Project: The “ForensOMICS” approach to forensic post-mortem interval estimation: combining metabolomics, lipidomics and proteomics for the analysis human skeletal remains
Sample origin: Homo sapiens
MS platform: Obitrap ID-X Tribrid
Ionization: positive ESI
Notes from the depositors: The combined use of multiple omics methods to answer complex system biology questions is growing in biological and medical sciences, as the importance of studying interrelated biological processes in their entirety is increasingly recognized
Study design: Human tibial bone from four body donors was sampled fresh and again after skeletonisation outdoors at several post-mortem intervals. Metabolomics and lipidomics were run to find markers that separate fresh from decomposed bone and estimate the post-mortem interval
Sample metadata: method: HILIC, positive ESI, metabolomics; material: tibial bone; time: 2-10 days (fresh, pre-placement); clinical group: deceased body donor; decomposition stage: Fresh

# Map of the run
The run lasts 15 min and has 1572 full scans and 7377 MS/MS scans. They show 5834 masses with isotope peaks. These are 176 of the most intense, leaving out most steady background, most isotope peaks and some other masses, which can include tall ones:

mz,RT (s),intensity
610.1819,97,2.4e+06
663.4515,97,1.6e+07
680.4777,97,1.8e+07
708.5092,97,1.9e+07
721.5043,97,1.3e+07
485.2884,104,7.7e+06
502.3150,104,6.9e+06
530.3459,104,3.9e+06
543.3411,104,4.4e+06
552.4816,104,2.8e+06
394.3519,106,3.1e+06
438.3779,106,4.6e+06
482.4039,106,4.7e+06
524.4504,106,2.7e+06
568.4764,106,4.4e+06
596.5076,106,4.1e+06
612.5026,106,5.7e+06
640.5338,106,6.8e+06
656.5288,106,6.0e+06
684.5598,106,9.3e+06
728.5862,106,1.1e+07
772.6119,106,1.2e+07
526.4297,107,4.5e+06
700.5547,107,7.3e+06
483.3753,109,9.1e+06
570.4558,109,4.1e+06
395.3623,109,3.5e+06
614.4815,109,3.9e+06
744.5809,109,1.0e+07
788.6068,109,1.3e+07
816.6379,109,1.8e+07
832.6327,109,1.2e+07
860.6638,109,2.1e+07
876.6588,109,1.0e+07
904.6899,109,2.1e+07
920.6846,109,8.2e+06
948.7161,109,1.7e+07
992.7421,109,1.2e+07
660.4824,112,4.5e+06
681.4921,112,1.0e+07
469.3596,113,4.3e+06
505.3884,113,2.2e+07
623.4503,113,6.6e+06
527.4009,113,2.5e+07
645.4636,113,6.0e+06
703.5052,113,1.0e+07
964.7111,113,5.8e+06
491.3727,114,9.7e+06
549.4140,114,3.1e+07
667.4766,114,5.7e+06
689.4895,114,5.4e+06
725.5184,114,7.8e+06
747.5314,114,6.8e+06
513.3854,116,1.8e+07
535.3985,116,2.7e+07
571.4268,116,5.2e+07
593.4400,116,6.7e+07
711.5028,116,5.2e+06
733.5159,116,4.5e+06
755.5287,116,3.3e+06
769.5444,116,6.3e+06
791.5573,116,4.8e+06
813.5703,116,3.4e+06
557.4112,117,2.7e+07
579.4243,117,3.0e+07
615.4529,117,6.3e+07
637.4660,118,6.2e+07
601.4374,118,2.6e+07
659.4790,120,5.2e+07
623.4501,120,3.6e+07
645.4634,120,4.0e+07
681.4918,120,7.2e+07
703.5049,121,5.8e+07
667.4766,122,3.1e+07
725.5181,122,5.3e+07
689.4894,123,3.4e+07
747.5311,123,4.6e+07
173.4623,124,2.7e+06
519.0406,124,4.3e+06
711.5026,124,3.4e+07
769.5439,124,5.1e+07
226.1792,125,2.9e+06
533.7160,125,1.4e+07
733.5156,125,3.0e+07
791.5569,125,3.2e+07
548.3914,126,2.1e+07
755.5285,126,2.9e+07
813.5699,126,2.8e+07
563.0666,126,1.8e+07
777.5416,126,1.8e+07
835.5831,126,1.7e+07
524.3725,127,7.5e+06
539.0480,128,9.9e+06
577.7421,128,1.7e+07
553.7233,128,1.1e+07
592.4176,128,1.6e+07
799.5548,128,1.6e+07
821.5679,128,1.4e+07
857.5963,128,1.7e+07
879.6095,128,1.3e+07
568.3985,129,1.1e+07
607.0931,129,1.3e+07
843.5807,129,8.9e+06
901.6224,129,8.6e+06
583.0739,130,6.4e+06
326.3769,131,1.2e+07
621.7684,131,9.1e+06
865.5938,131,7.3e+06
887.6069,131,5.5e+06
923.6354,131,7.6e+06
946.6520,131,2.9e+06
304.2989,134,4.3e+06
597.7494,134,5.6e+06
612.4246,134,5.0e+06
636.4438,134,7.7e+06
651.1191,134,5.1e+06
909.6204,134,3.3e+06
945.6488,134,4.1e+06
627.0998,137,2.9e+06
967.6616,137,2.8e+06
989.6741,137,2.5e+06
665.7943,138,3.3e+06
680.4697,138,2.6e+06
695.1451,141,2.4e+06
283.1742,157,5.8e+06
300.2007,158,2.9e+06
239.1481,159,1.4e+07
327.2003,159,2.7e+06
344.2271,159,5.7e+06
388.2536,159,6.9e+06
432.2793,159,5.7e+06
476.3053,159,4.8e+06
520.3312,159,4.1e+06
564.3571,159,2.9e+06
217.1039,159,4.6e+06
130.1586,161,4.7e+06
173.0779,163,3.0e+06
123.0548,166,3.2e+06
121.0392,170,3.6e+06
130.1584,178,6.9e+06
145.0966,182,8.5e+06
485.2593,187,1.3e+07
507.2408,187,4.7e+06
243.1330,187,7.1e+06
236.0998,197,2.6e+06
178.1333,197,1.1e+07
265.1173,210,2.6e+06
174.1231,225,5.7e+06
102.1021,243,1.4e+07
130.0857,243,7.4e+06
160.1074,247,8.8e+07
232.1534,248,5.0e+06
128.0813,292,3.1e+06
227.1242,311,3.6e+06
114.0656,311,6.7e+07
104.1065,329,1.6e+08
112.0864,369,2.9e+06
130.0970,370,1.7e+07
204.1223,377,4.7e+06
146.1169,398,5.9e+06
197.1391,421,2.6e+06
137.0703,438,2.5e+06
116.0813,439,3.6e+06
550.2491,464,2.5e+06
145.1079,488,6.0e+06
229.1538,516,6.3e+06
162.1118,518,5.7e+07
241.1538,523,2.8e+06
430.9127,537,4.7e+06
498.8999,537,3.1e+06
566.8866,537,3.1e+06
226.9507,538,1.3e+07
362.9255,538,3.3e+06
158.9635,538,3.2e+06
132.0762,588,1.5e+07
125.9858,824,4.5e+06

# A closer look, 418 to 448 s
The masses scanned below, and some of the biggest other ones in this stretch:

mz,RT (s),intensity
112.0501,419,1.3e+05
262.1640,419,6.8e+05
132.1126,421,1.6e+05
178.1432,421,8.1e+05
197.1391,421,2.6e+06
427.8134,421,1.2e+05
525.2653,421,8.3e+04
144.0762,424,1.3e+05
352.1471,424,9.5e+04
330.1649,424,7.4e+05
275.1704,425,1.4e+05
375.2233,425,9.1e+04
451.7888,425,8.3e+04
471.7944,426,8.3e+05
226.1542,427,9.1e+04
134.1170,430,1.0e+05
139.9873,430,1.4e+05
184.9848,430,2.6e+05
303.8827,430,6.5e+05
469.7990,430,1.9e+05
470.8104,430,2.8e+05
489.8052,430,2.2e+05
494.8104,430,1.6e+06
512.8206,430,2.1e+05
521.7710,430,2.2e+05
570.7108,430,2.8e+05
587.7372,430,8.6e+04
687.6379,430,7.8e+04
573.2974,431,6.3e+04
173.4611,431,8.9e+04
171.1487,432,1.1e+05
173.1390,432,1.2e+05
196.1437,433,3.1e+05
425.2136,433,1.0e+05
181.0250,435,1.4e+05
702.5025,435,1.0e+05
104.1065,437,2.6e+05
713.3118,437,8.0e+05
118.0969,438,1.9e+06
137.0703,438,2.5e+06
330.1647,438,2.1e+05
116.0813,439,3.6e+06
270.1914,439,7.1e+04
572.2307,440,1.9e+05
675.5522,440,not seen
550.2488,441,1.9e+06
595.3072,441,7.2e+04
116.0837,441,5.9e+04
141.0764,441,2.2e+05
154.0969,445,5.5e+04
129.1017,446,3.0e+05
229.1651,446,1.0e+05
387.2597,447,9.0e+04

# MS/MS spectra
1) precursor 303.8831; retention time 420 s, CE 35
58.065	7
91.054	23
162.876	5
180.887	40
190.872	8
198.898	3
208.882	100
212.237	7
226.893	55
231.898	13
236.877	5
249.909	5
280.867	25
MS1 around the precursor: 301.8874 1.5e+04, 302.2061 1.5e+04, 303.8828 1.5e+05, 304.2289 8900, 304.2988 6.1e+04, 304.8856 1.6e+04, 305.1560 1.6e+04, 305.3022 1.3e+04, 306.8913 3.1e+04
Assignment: Likely inorganic or metal-containing ion.

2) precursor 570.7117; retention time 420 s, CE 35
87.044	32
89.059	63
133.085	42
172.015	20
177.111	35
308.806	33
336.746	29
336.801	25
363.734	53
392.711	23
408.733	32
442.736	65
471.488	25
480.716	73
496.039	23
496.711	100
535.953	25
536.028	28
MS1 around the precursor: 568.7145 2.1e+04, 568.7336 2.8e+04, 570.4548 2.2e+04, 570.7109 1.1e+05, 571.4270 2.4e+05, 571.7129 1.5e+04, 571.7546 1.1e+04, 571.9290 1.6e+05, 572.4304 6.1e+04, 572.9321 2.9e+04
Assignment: Likely inorganic or metal-containing ion. A better scan would help confirm this.

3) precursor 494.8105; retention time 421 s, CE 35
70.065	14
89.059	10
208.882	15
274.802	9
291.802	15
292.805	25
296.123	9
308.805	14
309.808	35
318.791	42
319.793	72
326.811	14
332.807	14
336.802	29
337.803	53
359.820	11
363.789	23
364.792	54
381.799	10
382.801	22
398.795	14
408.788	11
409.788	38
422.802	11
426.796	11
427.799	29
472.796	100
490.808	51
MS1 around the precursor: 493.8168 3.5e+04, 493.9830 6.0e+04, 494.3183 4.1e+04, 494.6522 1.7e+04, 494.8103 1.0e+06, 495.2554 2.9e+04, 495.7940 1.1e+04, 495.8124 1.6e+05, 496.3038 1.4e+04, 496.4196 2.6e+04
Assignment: Likely inorganic or metal-containing ion.

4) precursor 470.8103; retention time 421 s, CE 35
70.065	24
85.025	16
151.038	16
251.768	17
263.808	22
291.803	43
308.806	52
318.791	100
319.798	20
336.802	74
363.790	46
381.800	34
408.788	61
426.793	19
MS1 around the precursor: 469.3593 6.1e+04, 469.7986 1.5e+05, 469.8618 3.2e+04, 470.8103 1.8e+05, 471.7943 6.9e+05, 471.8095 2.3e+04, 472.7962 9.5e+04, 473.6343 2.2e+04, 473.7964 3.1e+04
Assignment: Likely inorganic or metal-containing ion.

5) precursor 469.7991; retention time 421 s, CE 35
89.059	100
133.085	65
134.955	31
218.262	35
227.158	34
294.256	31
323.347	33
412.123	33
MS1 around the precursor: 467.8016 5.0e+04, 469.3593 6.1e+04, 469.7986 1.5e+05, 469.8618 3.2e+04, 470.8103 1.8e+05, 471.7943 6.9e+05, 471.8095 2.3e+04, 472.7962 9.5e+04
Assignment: Likely inorganic or metal-containing ion. A better scan would help confirm this.

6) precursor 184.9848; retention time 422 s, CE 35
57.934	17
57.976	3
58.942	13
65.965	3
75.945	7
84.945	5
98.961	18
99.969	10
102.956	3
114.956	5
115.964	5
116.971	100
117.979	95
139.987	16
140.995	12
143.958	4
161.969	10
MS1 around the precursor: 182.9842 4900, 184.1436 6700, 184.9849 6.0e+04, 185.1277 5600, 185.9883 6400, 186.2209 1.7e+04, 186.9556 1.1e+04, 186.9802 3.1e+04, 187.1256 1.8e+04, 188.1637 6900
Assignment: Likely inorganic or metal-containing ion.

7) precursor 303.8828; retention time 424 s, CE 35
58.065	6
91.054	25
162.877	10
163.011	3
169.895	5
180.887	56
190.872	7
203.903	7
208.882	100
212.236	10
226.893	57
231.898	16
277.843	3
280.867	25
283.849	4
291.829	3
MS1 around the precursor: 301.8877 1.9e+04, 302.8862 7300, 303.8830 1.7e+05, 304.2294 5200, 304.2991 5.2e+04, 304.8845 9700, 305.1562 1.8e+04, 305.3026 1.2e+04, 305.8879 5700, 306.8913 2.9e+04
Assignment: Likely inorganic or metal-containing ion.

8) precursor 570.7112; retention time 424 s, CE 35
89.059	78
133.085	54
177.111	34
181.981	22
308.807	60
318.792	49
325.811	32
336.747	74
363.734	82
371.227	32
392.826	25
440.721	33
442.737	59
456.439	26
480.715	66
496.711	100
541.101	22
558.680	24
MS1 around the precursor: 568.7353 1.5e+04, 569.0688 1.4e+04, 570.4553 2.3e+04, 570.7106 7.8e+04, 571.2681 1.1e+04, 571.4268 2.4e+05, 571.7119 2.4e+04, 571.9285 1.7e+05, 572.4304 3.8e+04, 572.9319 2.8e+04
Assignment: Likely inorganic or metal-containing ion.

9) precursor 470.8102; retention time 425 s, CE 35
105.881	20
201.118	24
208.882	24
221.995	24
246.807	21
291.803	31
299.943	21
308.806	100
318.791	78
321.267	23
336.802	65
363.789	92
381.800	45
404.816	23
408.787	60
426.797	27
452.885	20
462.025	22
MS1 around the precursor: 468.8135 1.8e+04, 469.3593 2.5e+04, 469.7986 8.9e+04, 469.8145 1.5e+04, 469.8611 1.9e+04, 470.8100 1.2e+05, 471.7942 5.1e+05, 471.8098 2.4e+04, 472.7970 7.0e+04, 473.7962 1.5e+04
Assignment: Likely inorganic or metal-containing ion.

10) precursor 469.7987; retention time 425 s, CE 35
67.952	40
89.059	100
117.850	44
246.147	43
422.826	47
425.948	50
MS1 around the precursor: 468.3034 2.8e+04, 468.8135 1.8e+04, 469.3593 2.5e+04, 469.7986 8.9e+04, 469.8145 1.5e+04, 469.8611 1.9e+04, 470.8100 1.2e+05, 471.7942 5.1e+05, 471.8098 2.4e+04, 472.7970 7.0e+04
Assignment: Likely inorganic or metal-containing ion.

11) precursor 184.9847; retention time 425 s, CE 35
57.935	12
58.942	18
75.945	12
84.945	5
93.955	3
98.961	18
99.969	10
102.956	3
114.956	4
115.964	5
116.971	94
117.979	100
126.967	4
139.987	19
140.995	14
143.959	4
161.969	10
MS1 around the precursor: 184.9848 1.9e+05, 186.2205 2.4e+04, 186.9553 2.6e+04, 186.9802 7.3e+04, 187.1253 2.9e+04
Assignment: Likely inorganic or metal-containing ion.

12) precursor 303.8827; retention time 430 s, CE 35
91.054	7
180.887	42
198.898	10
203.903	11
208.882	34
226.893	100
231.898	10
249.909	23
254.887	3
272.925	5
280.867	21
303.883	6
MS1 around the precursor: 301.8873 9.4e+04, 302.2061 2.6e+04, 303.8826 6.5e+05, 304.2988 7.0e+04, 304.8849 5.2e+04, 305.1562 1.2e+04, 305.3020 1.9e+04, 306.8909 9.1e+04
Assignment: Likely inorganic or metal-containing ion.

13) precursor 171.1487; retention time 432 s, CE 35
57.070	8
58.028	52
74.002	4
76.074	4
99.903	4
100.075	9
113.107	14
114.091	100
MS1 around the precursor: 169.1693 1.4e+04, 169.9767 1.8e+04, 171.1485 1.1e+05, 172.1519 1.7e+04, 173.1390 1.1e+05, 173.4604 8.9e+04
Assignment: C9H19N2O+; most likely C9H18N2O as [M+H]+. No structure assigned.
Annotated peaks: 57.070 = C4H9+ | 58.028 = C2H4NO+ | 100.075 = C5H10NO+ (loss of C4H9N) | 113.107 = C6H13N2+ (loss of C3H6O) | 114.091 = C6H12NO+ (loss of C3H7N)

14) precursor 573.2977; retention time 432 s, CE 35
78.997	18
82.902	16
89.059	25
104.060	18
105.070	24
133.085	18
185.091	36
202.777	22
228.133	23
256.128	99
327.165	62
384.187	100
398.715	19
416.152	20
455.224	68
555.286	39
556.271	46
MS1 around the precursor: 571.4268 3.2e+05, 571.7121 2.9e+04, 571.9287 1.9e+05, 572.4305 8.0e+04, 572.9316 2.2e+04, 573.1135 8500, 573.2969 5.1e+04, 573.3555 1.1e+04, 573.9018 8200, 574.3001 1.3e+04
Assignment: Mass differences fit NH3 to 556.271, H2O to 555.286. No confident formula. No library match.

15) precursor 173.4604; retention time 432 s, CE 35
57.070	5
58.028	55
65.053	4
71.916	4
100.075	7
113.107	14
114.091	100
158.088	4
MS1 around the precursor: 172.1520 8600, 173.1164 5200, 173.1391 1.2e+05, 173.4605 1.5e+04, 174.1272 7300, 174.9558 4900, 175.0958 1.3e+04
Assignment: No confident formula. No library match. The spectrum may be mixed.

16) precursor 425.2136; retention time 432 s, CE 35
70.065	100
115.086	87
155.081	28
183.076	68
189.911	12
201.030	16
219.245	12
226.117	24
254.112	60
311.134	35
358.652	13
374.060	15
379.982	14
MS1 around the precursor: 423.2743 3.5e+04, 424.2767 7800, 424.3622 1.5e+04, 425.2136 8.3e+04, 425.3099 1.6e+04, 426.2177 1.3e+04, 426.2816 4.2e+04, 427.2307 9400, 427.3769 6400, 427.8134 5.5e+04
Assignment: C18H29N6O6+; most likely C18H28N6O6 as [M+H]+. No structure assigned.
Annotated peaks: 70.065 = C4H8N+ | 115.086 = C5H11N2O+ | 155.081 = C7H11N2O2+ | 183.076 = C8H11N2O3+ | 226.117 = C10H16N3O3+ | 254.112 = C11H16N3O4+ | 311.134 = C13H19N4O5+

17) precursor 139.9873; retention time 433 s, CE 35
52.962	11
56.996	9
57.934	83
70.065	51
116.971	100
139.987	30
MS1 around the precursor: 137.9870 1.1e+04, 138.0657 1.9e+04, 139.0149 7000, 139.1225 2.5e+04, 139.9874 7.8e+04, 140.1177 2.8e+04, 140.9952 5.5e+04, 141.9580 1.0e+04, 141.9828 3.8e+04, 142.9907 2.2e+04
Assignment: Likely inorganic or metal-containing ion.

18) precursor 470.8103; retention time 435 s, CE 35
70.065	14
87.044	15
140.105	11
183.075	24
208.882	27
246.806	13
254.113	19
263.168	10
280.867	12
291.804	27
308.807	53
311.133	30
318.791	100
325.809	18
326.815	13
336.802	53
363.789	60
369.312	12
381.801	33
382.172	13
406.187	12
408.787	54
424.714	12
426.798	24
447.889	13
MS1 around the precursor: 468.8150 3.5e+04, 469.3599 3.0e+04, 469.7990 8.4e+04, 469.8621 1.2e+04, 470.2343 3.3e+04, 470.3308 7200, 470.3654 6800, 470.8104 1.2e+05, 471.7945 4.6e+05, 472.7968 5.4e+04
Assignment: Likely inorganic or metal-containing ion.

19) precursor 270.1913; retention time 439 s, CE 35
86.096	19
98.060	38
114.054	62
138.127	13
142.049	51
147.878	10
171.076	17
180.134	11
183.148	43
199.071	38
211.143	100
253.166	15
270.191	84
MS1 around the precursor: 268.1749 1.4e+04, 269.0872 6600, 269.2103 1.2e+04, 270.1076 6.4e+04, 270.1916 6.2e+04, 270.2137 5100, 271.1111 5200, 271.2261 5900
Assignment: C12H24N5O2+; most likely C12H23N5O2 as [M+H]+. No structure assigned. Class: Carboxylic acids and derivatives. The spectrum may be mixed.
Chance of each structure for C12H23N5O2 [M+H]+: 33% cyclo(L-Leu-Arg), CC(C)CC1NC(=O)C(CCCNC(=N)N)NC1=O | 5% CCC(C)C1NC(=O)C(CCCNC(=N)N)NC1=O (in silico) | 62% other
Annotated peaks: 86.096 = C5H12N+ | 98.060 = C5H8NO+ | 114.054 = C5H8NO2+ | 138.127 = C9H16N+ | 183.148 = C10H19N2O+ (loss of C2H5N3O) | 211.143 = C11H19N2O2+ (loss of CH5N3) | 270.191 = C12H24N5O2+ (precursor)

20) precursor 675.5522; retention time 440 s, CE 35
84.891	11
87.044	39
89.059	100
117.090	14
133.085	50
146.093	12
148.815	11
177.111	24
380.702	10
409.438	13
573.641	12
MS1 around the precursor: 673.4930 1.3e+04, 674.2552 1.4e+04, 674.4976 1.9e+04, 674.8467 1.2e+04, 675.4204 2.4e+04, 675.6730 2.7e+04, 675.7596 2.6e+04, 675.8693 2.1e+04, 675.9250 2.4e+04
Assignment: No confident formula. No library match.

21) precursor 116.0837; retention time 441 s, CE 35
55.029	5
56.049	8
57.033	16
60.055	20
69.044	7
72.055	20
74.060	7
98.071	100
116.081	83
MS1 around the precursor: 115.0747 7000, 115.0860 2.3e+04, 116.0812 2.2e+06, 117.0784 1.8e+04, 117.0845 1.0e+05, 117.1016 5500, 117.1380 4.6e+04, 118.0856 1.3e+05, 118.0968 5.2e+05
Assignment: C4H10N3O+; most likely C4H9N3O as [M+H]+. No structure assigned.
Annotated peaks: 55.029 = C2H3N2+ (loss of C2H7NO) | 56.049 = C3H6N+ (loss of CH4N2O) | 57.033 = C3H5O+ (loss of CH5N3) | 69.044 = C3H5N2+ (loss of CH5NO) | 74.060 = C3H8NO+ (loss of CH2N2) | 98.071 = C4H8N3+ (loss of H2O) | 116.081 = C4H10N3O+ (precursor)

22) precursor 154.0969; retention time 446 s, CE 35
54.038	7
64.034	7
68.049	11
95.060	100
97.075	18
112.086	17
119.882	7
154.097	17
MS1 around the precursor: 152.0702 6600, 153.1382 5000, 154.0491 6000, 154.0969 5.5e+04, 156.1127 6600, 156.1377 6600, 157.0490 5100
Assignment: C7H12N3O+; most likely C7H11N3O as [M+H]+. No structure assigned.
Annotated peaks: 68.049 = C4H6N+ (loss of C3H6N2O) | 95.060 = C5H7N2+ (loss of C2H5NO) | 97.075 = C5H9N2+ (loss of C2H3NO) | 112.086 = C5H10N3+ (loss of C2H2O) | 154.097 = C7H12N3O+ (precursor)

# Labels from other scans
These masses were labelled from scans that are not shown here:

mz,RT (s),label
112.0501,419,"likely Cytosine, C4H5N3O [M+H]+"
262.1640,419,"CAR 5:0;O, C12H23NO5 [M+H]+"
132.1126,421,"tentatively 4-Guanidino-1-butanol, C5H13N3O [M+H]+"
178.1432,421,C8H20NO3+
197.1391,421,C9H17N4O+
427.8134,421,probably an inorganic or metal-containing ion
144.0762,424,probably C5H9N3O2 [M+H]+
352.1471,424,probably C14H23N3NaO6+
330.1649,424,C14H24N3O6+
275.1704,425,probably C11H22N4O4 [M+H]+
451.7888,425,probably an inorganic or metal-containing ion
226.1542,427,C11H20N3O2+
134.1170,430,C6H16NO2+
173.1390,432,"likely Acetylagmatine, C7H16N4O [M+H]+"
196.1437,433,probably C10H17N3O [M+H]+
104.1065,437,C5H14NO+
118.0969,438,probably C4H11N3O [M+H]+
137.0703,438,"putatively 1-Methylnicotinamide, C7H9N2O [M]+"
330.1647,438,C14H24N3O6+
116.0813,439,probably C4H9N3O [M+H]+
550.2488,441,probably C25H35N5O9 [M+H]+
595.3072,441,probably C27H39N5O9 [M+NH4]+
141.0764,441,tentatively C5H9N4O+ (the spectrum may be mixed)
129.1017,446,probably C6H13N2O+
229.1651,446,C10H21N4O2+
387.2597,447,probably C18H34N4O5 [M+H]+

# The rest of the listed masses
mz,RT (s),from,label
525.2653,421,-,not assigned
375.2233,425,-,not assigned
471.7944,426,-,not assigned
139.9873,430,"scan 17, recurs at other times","probably an inorganic or metal-containing ion (perhaps background, or a peak's tail)"
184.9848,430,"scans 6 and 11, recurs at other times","probably an inorganic or metal-containing ion (perhaps background, or a peak's tail)"
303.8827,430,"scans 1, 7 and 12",probably an inorganic or metal-containing ion
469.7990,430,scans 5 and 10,probably an inorganic or metal-containing ion
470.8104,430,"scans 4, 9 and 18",probably an inorganic or metal-containing ion
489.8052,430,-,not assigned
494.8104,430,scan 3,probably an inorganic or metal-containing ion
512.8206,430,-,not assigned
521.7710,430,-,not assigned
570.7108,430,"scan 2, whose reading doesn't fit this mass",not assigned
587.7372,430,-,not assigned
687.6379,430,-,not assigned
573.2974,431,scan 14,not assigned
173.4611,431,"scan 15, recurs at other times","not assigned (perhaps background, or a peak's tail)"
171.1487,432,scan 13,probably C9H18N2O [M+H]+
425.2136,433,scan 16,probably C18H28N6O6 [M+H]+
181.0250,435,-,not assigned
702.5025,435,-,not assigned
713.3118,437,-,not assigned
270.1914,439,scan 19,probably C12H23N5O2 [M+H]+ (the spectrum may be mixed)
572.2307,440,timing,probably [M+Na]+ of the molecule that gives 550.2488 (C25H35N5O9)
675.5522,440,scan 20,not assigned
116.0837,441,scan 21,probably C4H9N3O [M+H]+
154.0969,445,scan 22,probably C7H11N3O [M+H]+

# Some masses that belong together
- At 441 s, 2 masses probably come from one molecule, C25H35N5O9: 550.2488 [M+H]+ and 572.2307 [M+Na]+.